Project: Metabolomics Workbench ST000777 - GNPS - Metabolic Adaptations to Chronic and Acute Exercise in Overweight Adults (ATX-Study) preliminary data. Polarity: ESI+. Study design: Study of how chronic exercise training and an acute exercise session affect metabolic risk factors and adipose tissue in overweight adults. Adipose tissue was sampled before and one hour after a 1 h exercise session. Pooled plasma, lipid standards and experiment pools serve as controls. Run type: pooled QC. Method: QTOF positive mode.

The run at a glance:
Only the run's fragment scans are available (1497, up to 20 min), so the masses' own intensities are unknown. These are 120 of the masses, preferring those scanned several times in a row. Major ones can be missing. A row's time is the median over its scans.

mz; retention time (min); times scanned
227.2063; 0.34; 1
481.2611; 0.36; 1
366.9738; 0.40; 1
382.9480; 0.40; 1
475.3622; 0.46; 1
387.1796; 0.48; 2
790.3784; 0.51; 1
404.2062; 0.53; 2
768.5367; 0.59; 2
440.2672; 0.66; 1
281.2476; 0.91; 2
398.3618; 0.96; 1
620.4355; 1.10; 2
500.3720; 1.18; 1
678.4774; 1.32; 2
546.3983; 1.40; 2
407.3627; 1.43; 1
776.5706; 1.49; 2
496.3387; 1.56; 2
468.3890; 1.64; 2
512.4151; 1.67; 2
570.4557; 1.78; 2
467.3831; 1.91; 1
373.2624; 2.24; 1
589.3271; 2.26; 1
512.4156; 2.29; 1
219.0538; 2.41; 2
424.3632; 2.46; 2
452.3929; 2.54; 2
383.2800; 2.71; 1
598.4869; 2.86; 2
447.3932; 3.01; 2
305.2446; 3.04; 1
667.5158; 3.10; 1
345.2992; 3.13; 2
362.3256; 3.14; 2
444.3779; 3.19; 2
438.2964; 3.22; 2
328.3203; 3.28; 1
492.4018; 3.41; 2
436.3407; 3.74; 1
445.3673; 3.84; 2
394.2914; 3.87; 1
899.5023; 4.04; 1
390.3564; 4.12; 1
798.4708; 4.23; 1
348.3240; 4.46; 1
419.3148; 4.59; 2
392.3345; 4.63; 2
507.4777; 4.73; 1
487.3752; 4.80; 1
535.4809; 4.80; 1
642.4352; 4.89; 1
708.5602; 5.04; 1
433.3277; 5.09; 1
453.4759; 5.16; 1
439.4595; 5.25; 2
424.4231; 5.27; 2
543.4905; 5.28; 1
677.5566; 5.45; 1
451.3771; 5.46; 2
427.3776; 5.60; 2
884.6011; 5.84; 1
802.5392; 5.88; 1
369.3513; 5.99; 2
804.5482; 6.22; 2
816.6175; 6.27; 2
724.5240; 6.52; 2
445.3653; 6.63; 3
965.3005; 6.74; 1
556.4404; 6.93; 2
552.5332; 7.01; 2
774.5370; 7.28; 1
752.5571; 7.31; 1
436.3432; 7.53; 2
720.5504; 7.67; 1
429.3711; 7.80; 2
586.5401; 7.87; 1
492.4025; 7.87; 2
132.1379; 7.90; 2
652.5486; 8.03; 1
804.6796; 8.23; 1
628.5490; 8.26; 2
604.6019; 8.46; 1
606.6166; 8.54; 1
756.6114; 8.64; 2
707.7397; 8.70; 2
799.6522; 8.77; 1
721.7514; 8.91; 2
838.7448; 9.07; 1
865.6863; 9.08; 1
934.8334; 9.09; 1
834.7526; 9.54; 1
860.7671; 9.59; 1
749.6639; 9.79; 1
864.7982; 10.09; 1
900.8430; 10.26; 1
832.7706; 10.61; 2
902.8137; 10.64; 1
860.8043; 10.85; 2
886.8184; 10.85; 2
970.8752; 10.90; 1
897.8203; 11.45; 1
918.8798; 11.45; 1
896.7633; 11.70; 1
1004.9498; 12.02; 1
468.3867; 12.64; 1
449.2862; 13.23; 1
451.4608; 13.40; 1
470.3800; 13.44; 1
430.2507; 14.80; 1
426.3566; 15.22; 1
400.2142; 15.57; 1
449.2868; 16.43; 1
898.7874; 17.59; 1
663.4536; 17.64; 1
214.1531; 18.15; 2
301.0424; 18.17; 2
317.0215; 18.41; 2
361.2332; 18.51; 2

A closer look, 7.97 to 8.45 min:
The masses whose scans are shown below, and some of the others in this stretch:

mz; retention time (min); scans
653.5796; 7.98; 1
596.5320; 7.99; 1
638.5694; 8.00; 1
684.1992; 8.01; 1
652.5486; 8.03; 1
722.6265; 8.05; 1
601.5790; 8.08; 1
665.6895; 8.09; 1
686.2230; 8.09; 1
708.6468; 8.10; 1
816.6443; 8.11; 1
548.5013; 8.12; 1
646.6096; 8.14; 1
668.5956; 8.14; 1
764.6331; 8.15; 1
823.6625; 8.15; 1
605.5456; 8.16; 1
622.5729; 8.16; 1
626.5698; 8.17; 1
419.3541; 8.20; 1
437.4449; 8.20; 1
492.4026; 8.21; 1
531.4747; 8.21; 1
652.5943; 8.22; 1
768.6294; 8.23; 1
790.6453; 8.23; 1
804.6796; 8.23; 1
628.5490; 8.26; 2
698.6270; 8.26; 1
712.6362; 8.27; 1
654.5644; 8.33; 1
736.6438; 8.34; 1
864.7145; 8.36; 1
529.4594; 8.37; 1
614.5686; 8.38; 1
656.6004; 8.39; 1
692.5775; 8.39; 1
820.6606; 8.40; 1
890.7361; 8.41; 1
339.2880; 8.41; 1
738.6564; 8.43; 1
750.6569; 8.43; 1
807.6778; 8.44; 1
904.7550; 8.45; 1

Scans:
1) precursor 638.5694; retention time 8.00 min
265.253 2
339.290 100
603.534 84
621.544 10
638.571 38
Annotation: Level 3: DG 18:1_18:1 | C39H72O5 | [M+NH4]+.
Assigned peaks: 638.571: precursor; 621.544: C39H73O5+ (loss of NH3); 603.534: C39H71O4+ (loss of H2O + NH3); 339.290: C21H39O3+

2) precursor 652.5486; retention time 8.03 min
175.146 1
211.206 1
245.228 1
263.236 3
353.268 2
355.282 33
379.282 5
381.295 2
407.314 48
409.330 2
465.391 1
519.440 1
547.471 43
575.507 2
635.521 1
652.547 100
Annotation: Best ion formula, uncertain: C39H74NO6+.
Assigned peaks: 652.547: precursor; 575.507: C37H67O4+ (loss of C2H7NO2); 547.471: C35H63O4+ (loss of C4H11NO2); 407.314: C25H43O4+; 379.282: C23H39O4+; 355.282: C21H39O4+; 353.268: C21H37O4+; 263.236: C18H31O+

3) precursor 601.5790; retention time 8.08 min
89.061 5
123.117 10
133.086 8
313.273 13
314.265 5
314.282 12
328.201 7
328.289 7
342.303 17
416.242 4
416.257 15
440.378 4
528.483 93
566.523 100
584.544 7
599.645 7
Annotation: Fragments with one fitting formula: 133.086 C6H13O3+, 123.117 C9H15+.

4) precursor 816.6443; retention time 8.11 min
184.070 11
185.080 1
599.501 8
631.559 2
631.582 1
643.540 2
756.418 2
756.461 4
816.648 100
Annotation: Best ion formula, uncertain: C46H91NO8P+.

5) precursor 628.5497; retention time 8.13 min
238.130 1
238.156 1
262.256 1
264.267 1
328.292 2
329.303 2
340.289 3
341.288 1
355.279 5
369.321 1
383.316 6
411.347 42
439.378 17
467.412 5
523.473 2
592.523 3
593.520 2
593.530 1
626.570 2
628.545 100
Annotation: Lipid: TG 34:0 (C37H70O6, [M+NH4]+).
Assigned peaks: 628.545: precursor; 467.412: C29H55O4+ (loss of C8H19NO2); 439.378: C27H51O4+ (loss of C10H23NO2); 411.347: C25H47O4+; 383.316: C23H43O4+

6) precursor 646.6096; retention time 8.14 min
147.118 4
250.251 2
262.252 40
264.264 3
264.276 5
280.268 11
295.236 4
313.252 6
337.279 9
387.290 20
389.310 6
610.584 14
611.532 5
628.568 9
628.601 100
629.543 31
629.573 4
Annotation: Ion C42H80NO3+, likely [M+H]+ of C42H79NO3; structure open. This scan alone may not settle the call.
Assigned peaks: 628.601: C42H78NO2+ (loss of H2O); 313.252: C22H33O+; 262.252: C18H32N+

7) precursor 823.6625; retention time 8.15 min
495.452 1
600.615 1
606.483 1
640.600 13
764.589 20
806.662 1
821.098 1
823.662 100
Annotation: Ion C46H93N2NaO6P+, likely [M+Na]+ of C46H93N2O6P; structure open.
Assigned peaks: 823.662: precursor; 764.589: C43H84NNaO6P+ (loss of C3H9N); 606.483: C33H69NO6P+

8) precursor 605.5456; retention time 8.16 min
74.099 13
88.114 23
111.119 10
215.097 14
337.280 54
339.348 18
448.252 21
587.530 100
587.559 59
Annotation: Best ion formula, uncertain: C39H73O4+. This ion alone may not settle the call.

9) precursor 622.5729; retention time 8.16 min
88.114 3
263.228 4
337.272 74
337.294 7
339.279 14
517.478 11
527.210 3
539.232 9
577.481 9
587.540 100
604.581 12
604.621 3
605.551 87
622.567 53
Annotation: Losses from the precursor: NH3 to 605.551, H2O + NH3 to 587.540. Candidate ion formulas, none certain: C39H76NO4+, score 0.43.

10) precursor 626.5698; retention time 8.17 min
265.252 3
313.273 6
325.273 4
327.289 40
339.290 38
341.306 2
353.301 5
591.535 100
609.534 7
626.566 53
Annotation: The fragments point to diacylglycerol: DG 17:0_18:1, C38H72O5, [M+NH4]+.
Assigned peaks: 626.566: precursor; 591.535: C38H71O4+ (loss of H2O + NH3); 339.290: C21H39O3+; 327.289: C20H39O3+; 313.273: C19H37O3+

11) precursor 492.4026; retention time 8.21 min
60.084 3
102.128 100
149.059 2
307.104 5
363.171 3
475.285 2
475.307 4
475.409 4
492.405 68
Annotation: Best ion formula, uncertain: C30H54NO4+. The call may need more than this one scan.

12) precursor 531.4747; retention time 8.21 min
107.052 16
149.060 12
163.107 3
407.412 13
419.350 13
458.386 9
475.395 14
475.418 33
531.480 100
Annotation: Best ion formula, uncertain: C35H63O3+. This scan alone may not settle the call.

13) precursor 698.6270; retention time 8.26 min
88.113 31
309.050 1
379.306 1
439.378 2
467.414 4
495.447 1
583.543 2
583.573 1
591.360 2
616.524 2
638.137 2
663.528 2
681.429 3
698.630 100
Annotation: Ion formula C42H84NO6+; adduct and structure open.

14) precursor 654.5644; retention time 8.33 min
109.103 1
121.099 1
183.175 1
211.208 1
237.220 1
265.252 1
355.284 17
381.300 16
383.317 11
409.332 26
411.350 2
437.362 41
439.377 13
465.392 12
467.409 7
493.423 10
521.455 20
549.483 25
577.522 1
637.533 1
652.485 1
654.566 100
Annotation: Lipid: TG 36:1 (C39H72O6, [M+NH4]+).
Assigned peaks: 654.566: precursor; 521.455: C33H61O4+ (loss of C6H15NO2); 493.423: C31H57O4+ (loss of C8H19NO2); 467.409: C29H55O4+ (loss of C10H21NO2); 465.392: C29H53O4+ (loss of C10H23NO2); 439.377: C27H51O4+; 437.362: C27H49O4+; 409.332: C25H45O4+; 383.317: C23H43O4+; 381.300: C23H41O4+; 355.284: C21H39O4+

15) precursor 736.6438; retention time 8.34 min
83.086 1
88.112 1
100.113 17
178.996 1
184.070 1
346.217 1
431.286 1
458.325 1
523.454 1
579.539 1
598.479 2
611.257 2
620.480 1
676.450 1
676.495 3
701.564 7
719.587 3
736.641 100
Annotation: Best ion formula, uncertain: C45H86NO6+. This scan alone may not settle the call.
Assigned peaks: 736.641: precursor; 83.086: C6H11+

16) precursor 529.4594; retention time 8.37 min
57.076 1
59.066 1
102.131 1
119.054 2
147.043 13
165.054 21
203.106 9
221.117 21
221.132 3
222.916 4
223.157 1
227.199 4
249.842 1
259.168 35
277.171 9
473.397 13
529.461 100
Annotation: [M+H]+ of C35H60O3; a weak lead is CCCCCCCCCCCCCCCCCCOC(=O)C=Cc1cc(C(C)(C)C)c(O)c(C(C)(C)C)c1 or something close to it.
Assigned peaks: 529.461: precursor; 473.397: C31H53O3+ (loss of C4H8); 259.168: C17H23O2+; 221.132: C17H17+; 221.117: C13H17O3+; 203.106: C13H15O2+; 165.054: C9H9O3+; 147.043: C9H7O2+

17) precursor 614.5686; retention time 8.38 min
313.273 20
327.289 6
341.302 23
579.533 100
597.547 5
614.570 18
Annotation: The fragments point to diacylglycerol: DG 16:0_18:0, C37H72O5, [M+NH4]+.
Assigned peaks: 614.570: precursor; 597.547: C37H73O5+ (loss of NH3); 579.533: C37H71O4+ (loss of H2O + NH3); 327.289: C20H39O3+; 313.273: C19H37O3+

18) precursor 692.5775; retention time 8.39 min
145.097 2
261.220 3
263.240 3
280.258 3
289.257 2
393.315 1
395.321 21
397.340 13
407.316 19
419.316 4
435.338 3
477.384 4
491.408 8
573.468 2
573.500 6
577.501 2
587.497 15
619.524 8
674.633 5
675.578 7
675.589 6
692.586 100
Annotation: Best ion formula, uncertain: C42H78NO6+. This scan alone may not settle the call.

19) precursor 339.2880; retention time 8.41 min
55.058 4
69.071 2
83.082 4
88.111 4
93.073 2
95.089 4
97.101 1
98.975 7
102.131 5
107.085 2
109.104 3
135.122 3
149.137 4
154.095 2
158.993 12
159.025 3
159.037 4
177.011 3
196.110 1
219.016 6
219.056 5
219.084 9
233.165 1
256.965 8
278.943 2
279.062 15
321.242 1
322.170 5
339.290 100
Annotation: Fragments with one fitting formula: 107.085 C8H11+, 97.101 C7H13+.

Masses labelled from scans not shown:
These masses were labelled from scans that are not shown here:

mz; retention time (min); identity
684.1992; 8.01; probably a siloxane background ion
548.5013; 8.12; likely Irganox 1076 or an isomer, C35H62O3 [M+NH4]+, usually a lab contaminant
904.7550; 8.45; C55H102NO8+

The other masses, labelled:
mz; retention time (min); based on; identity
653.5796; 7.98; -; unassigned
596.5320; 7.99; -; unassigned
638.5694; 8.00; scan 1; DG 18:1_18:1, C39H72O5 [M+NH4]+
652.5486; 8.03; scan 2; tentatively C39H74NO6+
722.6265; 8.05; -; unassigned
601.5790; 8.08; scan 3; unassigned
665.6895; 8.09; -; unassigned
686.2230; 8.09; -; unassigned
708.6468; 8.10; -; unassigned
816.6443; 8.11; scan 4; tentatively C46H91NO8P+
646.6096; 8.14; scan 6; probably C42H79NO3 [M+H]+
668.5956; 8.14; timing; probably [M+Na]+ of the molecule that gives 646.6096 (C42H79NO3)
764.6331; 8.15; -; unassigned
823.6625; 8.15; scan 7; probably C46H93N2O6P [M+Na]+
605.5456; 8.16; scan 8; tentatively C39H73O4+
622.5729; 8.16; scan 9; unassigned
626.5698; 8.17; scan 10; DG 17:0_18:1, C38H72O5 [M+NH4]+
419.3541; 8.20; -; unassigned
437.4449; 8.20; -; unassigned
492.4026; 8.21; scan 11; tentatively C30H54NO4+
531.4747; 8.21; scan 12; tentatively C35H63O3+
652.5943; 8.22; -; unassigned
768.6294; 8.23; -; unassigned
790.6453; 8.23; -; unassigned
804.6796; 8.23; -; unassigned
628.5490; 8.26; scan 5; TG 34:0, C37H70O6 [M+NH4]+
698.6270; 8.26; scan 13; probably C42H84NO6+
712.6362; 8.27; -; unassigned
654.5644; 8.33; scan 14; TG 36:1, C39H72O6 [M+NH4]+
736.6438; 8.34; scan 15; tentatively C45H86NO6+
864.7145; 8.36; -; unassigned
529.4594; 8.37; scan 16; tentatively CCCCCCCCCCCCCCCCCCOC(=O)C=Cc1cc(C(C)(C)C)c(O)c(C(C)(C)C)c1 or an isomer, C35H60O3 [M+H]+, usually a lab contaminant
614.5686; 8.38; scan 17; DG 16:0_18:0, C37H72O5 [M+NH4]+
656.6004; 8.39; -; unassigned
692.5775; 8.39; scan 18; tentatively C42H78NO6+
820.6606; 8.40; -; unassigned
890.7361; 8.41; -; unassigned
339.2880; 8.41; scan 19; unassigned
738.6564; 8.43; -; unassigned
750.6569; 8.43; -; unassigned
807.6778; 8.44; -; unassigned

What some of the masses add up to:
- At 8.14 min, 2 masses probably come from one molecule, C42H79NO3: 646.6096 [M+H]+ and 668.5956 [M+Na]+.